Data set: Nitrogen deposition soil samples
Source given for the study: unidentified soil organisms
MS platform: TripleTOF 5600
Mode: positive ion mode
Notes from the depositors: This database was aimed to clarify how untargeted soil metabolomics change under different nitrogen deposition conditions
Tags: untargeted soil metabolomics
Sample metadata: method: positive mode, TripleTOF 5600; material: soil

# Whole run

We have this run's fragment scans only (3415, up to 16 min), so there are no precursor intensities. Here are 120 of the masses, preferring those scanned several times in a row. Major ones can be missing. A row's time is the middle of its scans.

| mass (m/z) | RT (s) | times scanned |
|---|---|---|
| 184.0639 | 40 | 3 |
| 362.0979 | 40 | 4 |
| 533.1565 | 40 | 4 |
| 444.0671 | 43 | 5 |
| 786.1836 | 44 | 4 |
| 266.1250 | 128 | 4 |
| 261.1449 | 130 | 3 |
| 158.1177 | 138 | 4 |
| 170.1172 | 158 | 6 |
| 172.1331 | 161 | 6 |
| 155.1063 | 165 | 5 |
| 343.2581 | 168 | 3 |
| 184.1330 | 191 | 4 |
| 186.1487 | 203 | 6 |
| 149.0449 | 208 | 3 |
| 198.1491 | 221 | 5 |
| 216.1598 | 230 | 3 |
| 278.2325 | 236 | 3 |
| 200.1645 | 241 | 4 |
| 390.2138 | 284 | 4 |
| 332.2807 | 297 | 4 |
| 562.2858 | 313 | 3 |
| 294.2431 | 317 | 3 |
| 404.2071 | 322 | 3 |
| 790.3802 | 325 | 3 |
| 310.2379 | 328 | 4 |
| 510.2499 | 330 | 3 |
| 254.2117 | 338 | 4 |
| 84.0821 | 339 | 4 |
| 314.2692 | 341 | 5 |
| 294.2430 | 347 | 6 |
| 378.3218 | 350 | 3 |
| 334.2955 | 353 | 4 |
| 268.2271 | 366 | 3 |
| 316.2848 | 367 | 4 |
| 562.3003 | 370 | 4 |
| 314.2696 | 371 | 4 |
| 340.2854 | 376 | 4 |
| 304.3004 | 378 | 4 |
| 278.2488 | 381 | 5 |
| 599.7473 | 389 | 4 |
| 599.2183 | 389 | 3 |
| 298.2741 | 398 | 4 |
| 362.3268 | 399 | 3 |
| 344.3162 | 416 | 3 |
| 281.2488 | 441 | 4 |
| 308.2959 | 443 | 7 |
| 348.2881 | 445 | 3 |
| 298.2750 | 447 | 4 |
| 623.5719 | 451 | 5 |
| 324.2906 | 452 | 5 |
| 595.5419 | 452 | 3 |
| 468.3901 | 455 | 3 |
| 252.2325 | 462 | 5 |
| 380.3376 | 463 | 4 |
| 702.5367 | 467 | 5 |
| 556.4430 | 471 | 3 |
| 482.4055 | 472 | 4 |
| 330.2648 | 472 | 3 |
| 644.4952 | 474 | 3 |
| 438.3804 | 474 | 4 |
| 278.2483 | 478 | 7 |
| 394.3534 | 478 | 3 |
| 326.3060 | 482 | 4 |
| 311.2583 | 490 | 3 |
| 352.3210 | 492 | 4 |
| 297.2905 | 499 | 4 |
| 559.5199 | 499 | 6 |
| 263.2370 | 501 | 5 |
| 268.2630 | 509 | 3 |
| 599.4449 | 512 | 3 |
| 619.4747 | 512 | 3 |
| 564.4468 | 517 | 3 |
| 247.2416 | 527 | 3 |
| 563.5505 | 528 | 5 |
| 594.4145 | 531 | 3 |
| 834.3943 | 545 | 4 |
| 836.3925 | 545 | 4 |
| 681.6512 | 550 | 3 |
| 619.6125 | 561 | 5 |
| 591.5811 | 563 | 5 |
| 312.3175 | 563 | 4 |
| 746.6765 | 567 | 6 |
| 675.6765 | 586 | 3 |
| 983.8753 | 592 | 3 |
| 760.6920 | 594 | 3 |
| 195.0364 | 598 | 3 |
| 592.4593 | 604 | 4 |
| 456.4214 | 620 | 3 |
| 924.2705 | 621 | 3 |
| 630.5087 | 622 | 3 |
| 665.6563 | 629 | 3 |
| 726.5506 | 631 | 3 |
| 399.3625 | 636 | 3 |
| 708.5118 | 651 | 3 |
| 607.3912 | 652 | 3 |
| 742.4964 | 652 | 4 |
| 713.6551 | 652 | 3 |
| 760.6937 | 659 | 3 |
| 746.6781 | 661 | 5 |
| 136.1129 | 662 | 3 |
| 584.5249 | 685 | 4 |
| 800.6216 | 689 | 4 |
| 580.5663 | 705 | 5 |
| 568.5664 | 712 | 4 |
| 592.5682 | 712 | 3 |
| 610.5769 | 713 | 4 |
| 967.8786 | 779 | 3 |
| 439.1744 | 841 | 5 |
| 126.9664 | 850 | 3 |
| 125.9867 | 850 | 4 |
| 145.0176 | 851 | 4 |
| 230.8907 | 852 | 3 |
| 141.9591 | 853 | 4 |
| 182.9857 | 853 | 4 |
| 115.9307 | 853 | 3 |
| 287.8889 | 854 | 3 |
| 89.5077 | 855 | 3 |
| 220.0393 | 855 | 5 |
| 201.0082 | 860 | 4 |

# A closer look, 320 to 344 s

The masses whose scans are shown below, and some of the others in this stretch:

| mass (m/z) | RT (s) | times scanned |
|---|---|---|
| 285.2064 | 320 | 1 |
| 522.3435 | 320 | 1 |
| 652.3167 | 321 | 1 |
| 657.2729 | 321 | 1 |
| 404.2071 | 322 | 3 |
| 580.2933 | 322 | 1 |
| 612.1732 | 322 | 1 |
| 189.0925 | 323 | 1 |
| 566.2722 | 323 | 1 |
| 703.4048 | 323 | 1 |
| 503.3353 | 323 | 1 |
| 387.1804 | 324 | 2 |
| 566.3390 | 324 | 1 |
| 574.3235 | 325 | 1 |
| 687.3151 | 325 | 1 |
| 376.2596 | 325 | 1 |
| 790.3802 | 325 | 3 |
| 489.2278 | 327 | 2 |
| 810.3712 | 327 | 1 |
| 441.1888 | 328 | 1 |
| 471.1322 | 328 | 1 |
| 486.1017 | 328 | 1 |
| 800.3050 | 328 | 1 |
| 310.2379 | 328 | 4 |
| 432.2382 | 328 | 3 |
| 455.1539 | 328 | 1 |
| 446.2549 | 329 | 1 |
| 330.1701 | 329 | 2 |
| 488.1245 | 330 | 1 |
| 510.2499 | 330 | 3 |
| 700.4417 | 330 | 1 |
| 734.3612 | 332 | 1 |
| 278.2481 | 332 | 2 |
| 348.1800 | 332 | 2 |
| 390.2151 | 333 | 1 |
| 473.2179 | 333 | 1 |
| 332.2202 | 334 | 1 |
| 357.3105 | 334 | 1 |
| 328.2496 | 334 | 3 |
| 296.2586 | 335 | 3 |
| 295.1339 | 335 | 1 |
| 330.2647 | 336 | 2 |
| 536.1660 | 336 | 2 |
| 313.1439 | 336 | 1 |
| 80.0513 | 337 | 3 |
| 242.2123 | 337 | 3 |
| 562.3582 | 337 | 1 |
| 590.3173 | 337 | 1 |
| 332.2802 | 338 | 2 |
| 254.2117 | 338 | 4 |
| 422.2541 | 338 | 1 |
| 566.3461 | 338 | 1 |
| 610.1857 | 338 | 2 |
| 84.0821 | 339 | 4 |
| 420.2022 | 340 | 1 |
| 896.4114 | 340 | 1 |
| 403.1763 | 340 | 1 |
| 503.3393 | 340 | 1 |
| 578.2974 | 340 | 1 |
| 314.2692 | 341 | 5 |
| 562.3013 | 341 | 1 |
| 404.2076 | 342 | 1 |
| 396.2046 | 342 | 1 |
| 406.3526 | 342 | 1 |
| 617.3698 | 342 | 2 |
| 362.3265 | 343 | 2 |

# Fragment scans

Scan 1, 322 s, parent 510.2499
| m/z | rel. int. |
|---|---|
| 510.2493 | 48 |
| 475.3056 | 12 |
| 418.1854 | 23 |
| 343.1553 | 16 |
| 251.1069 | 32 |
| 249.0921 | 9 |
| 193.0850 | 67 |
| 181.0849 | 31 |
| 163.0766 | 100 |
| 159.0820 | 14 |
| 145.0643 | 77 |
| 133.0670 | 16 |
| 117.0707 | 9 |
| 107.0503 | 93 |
Ion formula C29H36NO7+; adduct and structure open. Estimated probability 0.96. Likely class: Benzene and substituted derivatives. This scan alone may not settle the call.
Peaks: m/z 107.0503 C7H7O+ | m/z 117.0707 C9H9+ | m/z 145.0643 C10H9O+ | m/z 159.0820 C11H11O+ | m/z 163.0766 C10H11O2+ | m/z 181.0849 C10H13O3+ | m/z 193.0850 C11H13O3+ | m/z 249.0921 C17H13O2+ | m/z 251.1069 C17H15O2+ | m/z 343.1553 C20H23O5+ loss of C9H13NO2 | m/z 418.1854 C22H28NO7+ loss of C7H8 | m/z 510.2493 precursor

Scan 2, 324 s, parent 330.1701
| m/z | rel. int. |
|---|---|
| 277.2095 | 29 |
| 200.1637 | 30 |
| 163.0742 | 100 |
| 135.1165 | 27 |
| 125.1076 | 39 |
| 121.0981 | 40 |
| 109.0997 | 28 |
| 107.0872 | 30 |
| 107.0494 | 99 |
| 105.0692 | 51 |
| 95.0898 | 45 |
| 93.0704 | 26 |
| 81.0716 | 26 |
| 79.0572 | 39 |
Ion formula C19H24NO4+; adduct and structure open. This scan alone may not settle the call.

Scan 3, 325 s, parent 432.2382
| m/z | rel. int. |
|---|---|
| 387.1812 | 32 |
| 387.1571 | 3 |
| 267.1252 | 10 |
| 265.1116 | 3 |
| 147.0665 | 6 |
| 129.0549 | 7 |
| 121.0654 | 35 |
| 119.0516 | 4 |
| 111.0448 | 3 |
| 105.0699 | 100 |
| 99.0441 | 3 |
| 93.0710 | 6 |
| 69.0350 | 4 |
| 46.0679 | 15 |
Tentative composition C24H34NO6+. Estimated probability 0.85.
Peaks: m/z 69.0350 C4H5O+ | m/z 93.0710 C7H9+ | m/z 105.0699 C8H9+ | m/z 121.0654 C8H9O+ | m/z 129.0549 C6H9O3+ | m/z 147.0665 C6H11O4+ | m/z 267.1252 C14H19O5+ loss of C10H15NO | m/z 387.1812 C22H27O6+ loss of C2H7N

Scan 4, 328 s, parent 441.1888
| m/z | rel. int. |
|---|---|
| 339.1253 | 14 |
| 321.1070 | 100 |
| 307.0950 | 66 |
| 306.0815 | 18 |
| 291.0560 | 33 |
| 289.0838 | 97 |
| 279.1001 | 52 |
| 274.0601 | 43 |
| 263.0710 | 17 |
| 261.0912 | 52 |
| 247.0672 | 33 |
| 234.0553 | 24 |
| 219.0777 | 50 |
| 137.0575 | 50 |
Tentative composition C25H29O7+. This scan alone may not settle the call. Some main peaks are unassigned, so the spectrum may be mixed.

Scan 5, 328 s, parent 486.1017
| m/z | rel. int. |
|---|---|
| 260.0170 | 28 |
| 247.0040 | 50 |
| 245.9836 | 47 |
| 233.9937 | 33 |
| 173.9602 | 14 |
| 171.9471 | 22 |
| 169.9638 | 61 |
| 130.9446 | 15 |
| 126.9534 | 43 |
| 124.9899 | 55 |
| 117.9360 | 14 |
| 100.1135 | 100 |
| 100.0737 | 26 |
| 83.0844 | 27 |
By mass alone: 100.1135 C6H14N+, 83.0844 C6H11+. No confident formula. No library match.

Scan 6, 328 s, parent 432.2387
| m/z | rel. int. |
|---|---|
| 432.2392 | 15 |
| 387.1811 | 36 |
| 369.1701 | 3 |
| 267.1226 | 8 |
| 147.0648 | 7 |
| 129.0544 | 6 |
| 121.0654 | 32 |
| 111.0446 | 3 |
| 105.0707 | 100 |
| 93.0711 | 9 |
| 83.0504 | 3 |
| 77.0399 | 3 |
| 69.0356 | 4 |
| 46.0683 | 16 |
Tentative composition C24H34NO6+. Estimated probability 0.85.
Peaks: m/z 93.0711 C7H9+ | m/z 105.0707 C8H9+ | m/z 121.0654 C8H9O+ | m/z 129.0544 C6H9O3+ | m/z 147.0648 C6H11O4+ | m/z 267.1226 C14H19O5+ loss of C10H15NO | m/z 387.1811 C22H27O6+ loss of C2H7N | m/z 432.2392 precursor

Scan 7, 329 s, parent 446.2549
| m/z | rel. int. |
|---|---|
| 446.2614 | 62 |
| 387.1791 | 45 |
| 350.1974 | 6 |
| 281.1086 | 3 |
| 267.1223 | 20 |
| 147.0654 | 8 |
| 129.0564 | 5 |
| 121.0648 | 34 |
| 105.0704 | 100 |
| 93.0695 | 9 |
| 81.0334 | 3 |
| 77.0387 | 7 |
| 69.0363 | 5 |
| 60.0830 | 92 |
Precursor loses C3H9N to 387.1791. By mass alone: 105.0704 C8H9+, 77.0387 C6H5+. No confident formula. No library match.

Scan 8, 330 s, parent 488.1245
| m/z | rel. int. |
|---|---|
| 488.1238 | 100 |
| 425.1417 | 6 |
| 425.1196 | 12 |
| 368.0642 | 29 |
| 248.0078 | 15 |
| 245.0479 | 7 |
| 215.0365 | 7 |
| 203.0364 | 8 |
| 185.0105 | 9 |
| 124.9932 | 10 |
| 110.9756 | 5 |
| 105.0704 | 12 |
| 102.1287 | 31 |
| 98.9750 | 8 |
By mass alone: 105.0704 C8H9+, 102.1287 C6H16N+. Ranked ion formulas (unconfirmed): C20H26NO11S+, score 0.12. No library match.

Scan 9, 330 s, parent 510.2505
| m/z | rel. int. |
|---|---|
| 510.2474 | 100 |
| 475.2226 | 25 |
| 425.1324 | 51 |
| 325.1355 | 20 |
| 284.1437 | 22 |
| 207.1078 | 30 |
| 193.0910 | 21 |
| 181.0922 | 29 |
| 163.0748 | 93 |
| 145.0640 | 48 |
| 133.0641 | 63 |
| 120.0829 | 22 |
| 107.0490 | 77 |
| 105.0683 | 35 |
Ion formula C29H36NO7+; adduct and structure open. This scan alone may not settle the call. Estimated probability 0.94.
Peaks: m/z 107.0490 C7H7O+ | m/z 133.0641 C9H9O+ | m/z 145.0640 C10H9O+ | m/z 163.0748 C10H11O2+ | m/z 284.1437 C21H18N+ | m/z 510.2474 precursor

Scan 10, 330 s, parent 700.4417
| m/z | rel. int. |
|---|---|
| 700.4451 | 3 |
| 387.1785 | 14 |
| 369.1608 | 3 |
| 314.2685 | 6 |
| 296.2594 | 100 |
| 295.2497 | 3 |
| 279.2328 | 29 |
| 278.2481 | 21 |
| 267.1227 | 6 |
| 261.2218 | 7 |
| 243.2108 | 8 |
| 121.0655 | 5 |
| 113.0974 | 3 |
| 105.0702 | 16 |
By mass alone: 105.0702 C8H9+. Ranked ion formulas (unconfirmed): C38H63NNaO9+, score 0.08. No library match.

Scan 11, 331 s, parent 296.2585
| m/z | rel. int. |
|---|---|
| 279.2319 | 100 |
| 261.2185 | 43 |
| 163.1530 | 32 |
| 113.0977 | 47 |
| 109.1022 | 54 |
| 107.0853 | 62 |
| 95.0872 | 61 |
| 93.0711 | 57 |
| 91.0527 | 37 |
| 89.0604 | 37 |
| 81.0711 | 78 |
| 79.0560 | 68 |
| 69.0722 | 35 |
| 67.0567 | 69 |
Tentative composition C18H34NO2+. Estimated probability 0.87.
Peaks: m/z 81.0711 C6H9+ | m/z 93.0711 C7H9+ | m/z 95.0872 C7H11+ | m/z 107.0853 C8H11+ loss of C10H23NO2 | m/z 109.1022 C8H13+ loss of C10H21NO2 | m/z 113.0977 C7H13O+ loss of C11H21NO | m/z 279.2319 C18H31O2+ loss of NH3

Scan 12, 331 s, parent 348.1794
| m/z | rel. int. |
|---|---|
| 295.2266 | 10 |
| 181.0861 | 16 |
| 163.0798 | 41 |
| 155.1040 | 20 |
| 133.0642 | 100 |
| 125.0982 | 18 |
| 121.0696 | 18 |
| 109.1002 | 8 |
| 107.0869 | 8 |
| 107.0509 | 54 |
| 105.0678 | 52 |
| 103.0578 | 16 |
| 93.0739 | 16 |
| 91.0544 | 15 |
Ion formula C19H26NO5+; adduct and structure open. This scan alone may not settle the call.

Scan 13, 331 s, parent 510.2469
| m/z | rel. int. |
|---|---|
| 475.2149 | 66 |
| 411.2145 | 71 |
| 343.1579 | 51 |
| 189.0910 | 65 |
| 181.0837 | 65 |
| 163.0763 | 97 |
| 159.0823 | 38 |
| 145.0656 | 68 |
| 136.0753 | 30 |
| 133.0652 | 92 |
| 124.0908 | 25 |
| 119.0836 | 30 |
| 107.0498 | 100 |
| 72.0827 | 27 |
Tentative composition C29H36NO7+. This scan alone may not settle the call. Estimated probability 0.83.
Peaks: m/z 107.0498 C7H7O+ | m/z 133.0652 C9H9O+ | m/z 145.0656 C10H9O+ | m/z 159.0823 C11H11O+ | m/z 163.0763 C10H11O2+ | m/z 189.0910 C12H13O2+ | m/z 411.2145 C25H31O5+ loss of C4H5NO2 | m/z 475.2149 C29H31O6+ loss of H2O + NH3

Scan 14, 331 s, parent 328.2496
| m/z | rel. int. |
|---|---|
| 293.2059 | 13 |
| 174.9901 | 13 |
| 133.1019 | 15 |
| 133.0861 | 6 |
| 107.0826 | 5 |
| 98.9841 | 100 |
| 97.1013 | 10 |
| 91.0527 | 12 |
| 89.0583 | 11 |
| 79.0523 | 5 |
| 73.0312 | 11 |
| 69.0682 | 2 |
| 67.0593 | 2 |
Ion formula C18H34NO4+; adduct and structure open. This scan alone may not settle the call. Some main peaks are unassigned, so the spectrum may be mixed.

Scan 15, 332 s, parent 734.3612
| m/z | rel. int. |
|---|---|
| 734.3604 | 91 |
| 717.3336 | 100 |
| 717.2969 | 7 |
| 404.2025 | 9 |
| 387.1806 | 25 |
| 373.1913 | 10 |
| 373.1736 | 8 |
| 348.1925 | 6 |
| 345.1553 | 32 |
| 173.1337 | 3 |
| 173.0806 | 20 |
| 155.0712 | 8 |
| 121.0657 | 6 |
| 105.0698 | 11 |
Precursor loses NH3 to 717.3336. Ranked ion formulas (unconfirmed): C34H56NO16+, score 0.43; C47H48N3O5+, score 0.13; C40H52N3O10+, score 0.09. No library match.

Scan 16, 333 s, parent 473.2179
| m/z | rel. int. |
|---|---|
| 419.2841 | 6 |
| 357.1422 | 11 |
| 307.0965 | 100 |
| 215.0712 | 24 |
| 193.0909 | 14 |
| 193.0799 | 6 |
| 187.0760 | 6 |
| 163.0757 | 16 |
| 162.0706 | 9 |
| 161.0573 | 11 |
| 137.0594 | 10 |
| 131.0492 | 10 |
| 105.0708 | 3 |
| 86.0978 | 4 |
Tentative composition C26H33O8+. This scan alone may not settle the call. Some main peaks are unassigned, so the spectrum may be mixed.

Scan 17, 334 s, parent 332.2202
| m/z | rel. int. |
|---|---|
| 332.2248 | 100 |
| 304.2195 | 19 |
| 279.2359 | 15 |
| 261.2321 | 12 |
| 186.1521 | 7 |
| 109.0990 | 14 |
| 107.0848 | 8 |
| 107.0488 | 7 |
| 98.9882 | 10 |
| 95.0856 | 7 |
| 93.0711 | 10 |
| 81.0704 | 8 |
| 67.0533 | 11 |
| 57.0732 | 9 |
By mass alone: 93.0711 C7H9+, 81.0704 C6H9+. No confident formula. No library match.

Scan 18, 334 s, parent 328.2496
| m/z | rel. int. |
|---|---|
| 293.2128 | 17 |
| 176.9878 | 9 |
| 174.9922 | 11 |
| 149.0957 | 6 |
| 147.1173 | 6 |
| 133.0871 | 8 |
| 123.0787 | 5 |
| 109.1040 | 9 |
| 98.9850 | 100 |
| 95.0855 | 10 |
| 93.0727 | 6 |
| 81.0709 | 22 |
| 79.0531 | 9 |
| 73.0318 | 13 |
Ion C18H34NO4+, likely [M+NH4]+ of C18H30O4; structure open. Some main peaks are unassigned, so the spectrum may be mixed.

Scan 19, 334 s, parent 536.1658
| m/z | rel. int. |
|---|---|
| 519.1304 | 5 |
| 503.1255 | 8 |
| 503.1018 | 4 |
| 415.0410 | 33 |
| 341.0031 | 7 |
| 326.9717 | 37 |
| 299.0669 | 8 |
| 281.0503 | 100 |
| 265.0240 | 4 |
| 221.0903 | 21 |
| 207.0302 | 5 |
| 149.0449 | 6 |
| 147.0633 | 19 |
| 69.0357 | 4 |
Likely siloxane background ion. Estimated probability 0.95.

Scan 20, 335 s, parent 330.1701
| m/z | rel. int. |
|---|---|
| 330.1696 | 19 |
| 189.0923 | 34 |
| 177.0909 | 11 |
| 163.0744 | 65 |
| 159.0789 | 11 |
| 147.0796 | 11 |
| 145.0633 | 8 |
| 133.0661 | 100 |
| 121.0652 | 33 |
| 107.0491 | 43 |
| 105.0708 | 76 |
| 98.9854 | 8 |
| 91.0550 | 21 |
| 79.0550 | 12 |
Tentatively c1cc(OCC2CO2)ccc1Cc1ccc(OCC2CO2)cc1 or a related isomer (C19H20O4, [M+NH4]+). Estimated probability 0.56.
Possible structures for C19H20O4 [M+NH4]+ (probability): c1cc(OCC2CO2)ccc1Cc1ccc(OCC2CO2)cc1, p=0.30 | c1ccc(OCC2CO2)c(Cc2ccccc2OCC2CO2)c1, p=0.12 | c1ccc(OCC2CO2)c(Cc2ccc(OCC3CO3)cc2)c1, p=0.07 | something else, p=0.51
Peaks: m/z 79.0550 C6H7+ | m/z 91.0550 C7H7+ | m/z 105.0708 C8H9+ | m/z 107.0491 C7H7O+ | m/z 121.0652 C8H9O+ | m/z 133.0661 C9H9O+ loss of C10H15NO3 | m/z 147.0796 C10H11O+ loss of C9H13NO3 | m/z 163.0744 C10H11O2+ loss of C9H13NO2 | m/z 177.0909 C11H13O2+ loss of C8H11NO2 | m/z 189.0923 C12H13O2+ loss of C7H11NO2 | m/z 330.1696 precursor

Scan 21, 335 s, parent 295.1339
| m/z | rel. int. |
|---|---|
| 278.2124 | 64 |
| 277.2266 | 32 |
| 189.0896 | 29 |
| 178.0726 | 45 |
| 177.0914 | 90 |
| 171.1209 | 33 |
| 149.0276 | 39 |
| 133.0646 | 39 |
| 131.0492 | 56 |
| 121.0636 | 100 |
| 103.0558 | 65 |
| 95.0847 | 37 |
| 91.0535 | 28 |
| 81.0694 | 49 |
Tentative composition C19H19O3+. Estimated probability 0.60.
Peaks: m/z 81.0694 C6H9+ | m/z 91.0535 C7H7+ | m/z 95.0847 C7H11+ | m/z 103.0558 C8H7+ loss of C11H12O3 | m/z 131.0492 C9H7O+ loss of C10H12O2 | m/z 133.0646 C9H9O+ loss of C10H10O2 | m/z 177.0914 C11H13O2+ loss of C8H6O

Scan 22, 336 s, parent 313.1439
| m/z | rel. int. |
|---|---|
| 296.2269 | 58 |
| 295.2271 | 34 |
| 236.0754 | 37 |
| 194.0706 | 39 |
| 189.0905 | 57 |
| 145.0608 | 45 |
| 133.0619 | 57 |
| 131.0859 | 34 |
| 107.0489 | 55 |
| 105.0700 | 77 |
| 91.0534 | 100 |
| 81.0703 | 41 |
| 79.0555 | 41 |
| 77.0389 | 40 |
Ion C19H21O4+, likely [M+H]+ of C19H20O4; structure open. Estimated probability 0.83.
Possible structures for C19H20O4 [M+H]+ (probability): c1ccc(OCC2CO2)c(Cc2ccccc2OCC2CO2)c1, p=0.15 | 1-[2-[2-(2-acetyl-4-methylphenoxy)ethoxy]phenyl]ethanone, CC(=O)c1ccccc1OCCOc1ccc(C)cc1C(C)=O, p=0.03 | something else, p=0.82
Peaks: m/z 77.0389 C6H5+ | m/z 79.0555 C6H7+ | m/z 81.0703 C6H9+ | m/z 91.0534 C7H7+ | m/z 105.0700 C8H9+ | m/z 107.0489 C7H7O+ | m/z 131.0859 C10H11+ loss of C9H10O4 | m/z 189.0905 C12H13O2+ loss of C7H8O2

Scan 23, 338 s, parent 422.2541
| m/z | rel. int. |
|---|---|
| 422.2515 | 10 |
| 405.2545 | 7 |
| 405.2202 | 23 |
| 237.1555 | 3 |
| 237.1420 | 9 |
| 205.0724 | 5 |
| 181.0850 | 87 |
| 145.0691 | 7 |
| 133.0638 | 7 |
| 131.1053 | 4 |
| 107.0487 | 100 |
Ion C23H36NO6+, likely [M+NH4]+ of C23H32O6; structure open. Estimated probability 0.85.
Peaks: m/z 107.0487 C7H7O+ | m/z 133.0638 C9H9O+ | m/z 181.0850 C10H13O3+ | m/z 205.0724 C8H13O6+ | m/z 422.2515 precursor

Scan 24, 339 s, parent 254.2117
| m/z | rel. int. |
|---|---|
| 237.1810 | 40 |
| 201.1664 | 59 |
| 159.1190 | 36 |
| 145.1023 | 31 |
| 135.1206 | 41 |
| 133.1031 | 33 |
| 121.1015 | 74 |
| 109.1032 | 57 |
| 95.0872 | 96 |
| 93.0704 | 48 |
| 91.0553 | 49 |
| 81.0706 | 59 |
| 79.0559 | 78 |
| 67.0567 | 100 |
Ion formula C15H28NO2+; adduct and structure open. Estimated probability 0.99.
Peaks: m/z 79.0559 C6H7+ loss of C9H21NO2 | m/z 81.0706 C6H9+ loss of C9H19NO2 | m/z 91.0553 C7H7+ | m/z 93.0704 C7H9+ loss of C8H19NO2 | m/z 95.0872 C7H11+ loss of C8H17NO2 | m/z 121.1015 C9H13+ loss of C6H15NO2 | m/z 133.1031 C10H13+

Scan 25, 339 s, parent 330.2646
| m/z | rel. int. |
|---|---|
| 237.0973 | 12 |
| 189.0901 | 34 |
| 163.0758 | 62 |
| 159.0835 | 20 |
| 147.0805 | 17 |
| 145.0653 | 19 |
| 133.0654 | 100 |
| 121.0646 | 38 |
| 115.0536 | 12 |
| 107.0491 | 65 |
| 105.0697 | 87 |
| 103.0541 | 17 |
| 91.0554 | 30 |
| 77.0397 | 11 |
Tentative composition C18H36NO4+. Estimated probability 0.77.
Peaks: m/z 77.0397 C6H5+ | m/z 91.0554 C7H7+ | m/z 103.0541 C8H7+ | m/z 105.0697 C8H9+ | m/z 107.0491 C7H7O+ | m/z 115.0536 C9H7+ | m/z 121.0646 C8H9O+ | m/z 133.0654 C9H9O+ | m/z 145.0653 C10H9O+ | m/z 147.0805 C10H11O+ | m/z 163.0758 C10H11O2+

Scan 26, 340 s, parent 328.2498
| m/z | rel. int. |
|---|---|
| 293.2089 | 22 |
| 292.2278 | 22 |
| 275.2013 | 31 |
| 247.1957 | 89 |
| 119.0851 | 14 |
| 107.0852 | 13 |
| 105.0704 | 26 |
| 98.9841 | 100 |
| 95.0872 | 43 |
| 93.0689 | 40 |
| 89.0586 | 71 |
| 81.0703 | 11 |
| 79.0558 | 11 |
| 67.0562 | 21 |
Tentative composition C18H34NO4+. Estimated probability 0.81.
Peaks: m/z 79.0558 C6H7+ | m/z 81.0703 C6H9+ | m/z 93.0689 C7H9+ | m/z 95.0872 C7H11+ | m/z 105.0704 C8H9+ | m/z 107.0852 C8H11+ | m/z 119.0851 C9H11+ | m/z 275.2013 C18H27O2+ loss of 2 H2O + NH3 | m/z 292.2278 C18H30NO2+ loss of 2 H2O

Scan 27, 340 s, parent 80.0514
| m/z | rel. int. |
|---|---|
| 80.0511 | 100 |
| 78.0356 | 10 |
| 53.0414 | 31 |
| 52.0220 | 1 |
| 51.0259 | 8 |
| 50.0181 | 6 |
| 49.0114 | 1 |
Ion formula C5H6N+; adduct and structure open.

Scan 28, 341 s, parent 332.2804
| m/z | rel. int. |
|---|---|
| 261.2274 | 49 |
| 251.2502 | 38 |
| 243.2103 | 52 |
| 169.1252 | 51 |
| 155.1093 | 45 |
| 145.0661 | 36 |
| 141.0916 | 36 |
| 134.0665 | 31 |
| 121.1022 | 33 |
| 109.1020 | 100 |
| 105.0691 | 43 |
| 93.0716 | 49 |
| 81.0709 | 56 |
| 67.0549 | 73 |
Ion formula C18H38NO4+; adduct and structure open. This scan alone may not settle the call. Estimated probability 0.92.
Peaks: m/z 67.0549 C5H7+ | m/z 81.0709 C6H9+ | m/z 93.0716 C7H9+ | m/z 105.0691 C8H9+ | m/z 109.1020 C8H13+ | m/z 121.1022 C9H13+ | m/z 141.0916 C8H13O2+ | m/z 243.2103 C18H27+

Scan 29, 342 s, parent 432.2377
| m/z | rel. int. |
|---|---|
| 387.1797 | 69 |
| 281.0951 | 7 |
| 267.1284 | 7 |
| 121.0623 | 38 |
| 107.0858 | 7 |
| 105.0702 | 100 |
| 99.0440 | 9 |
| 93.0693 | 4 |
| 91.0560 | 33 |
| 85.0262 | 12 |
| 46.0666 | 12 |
Tentative composition C24H34NO6+. This scan alone may not settle the call. Estimated probability 0.83.
Peaks: m/z 46.0666 C2H8N+ | m/z 91.0560 C7H7+ | m/z 93.0693 C7H9+ | m/z 99.0440 C5H7O2+ | m/z 105.0702 C8H9+ | m/z 107.0858 C8H11+ | m/z 387.1797 C22H27O6+ loss of C2H7N

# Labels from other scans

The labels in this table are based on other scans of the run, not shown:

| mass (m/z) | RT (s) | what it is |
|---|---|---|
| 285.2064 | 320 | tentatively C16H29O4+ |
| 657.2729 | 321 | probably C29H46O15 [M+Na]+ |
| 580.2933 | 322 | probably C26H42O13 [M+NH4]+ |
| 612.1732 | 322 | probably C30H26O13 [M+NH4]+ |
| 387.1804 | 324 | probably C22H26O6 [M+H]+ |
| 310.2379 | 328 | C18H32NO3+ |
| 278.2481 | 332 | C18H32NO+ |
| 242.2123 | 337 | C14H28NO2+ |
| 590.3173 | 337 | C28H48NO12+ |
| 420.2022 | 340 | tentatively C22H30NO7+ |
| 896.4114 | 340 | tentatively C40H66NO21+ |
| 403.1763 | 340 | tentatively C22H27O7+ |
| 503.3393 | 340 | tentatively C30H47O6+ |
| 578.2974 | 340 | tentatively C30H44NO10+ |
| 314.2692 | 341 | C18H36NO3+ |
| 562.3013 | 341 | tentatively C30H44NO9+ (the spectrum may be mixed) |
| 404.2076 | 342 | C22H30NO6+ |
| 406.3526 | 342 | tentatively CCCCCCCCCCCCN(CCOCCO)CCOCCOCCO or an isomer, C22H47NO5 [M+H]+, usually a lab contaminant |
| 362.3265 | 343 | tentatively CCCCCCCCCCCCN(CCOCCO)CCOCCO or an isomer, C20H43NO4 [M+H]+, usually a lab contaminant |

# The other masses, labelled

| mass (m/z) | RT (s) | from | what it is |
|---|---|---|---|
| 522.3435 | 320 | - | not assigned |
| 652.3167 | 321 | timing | probably [M+NH4]+ of the molecule that gives 657.2729 (C29H46O15) |
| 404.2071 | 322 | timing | probably [M+NH4]+ of the molecule that gives 387.1804 (C22H26O6) |
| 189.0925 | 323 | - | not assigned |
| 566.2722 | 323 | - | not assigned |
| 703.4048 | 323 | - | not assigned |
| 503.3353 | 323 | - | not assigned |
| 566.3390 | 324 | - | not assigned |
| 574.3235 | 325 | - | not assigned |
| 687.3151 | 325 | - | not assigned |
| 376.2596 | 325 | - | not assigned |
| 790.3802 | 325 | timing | probably [2M+NH4]+ of the molecule that gives 387.1804 (C22H26O6) |
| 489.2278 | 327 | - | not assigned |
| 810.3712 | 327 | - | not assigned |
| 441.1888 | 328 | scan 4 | tentatively C25H29O7+ (the spectrum may be mixed) |
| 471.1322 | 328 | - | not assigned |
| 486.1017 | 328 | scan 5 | not assigned |
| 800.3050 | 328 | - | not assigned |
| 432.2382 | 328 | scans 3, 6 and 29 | tentatively C24H34NO6+ |
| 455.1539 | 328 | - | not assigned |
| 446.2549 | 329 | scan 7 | not assigned |
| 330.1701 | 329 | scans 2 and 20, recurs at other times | tentatively c1cc(OCC2CO2)ccc1Cc1ccc(OCC2CO2)cc1 or an isomer, C19H20O4 [M+NH4]+, usually a lab contaminant (perhaps background, or a peak's tail) |
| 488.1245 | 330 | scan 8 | not assigned |
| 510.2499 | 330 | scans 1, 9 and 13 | probably C29H36NO7+ |
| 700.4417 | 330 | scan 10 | not assigned |
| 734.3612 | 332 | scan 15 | not assigned |
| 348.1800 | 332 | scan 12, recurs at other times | probably C19H26NO5+ (perhaps background, or a peak's tail) |
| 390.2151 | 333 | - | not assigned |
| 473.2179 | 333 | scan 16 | tentatively C26H33O8+ (the spectrum may be mixed) |
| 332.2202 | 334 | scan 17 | not assigned |
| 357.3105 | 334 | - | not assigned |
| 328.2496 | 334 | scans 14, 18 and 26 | probably C18H30O4 [M+NH4]+ (the spectrum may be mixed) |
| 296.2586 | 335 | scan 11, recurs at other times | tentatively C18H34NO2+ (perhaps background, or a peak's tail) |
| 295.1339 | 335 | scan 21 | tentatively C19H19O3+ |
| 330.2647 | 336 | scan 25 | tentatively C18H36NO4+ |
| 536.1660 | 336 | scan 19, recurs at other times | probably a siloxane background ion (perhaps background, or a peak's tail) |
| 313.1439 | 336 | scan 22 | probably C19H20O4 [M+H]+ |
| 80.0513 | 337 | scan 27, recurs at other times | probably C5H6N+ (perhaps background, or a peak's tail) |
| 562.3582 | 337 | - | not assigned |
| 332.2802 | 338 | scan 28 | probably C18H38NO4+ |
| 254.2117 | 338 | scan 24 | C15H28NO2+ |
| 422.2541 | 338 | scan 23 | probably C23H32O6 [M+NH4]+ |
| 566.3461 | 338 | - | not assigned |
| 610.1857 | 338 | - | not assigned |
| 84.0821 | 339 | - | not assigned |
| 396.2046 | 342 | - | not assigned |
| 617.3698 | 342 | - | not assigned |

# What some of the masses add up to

- At 321 s, 2 masses probably come from one molecule, C29H46O15: 657.2729 [M+Na]+ and 652.3167 [M+NH4]+.
- At 324 s, 3 masses probably come from one molecule, C22H26O6: 387.1804 [M+H]+, 404.2071 [M+NH4]+ and 790.3802 [2M+NH4]+.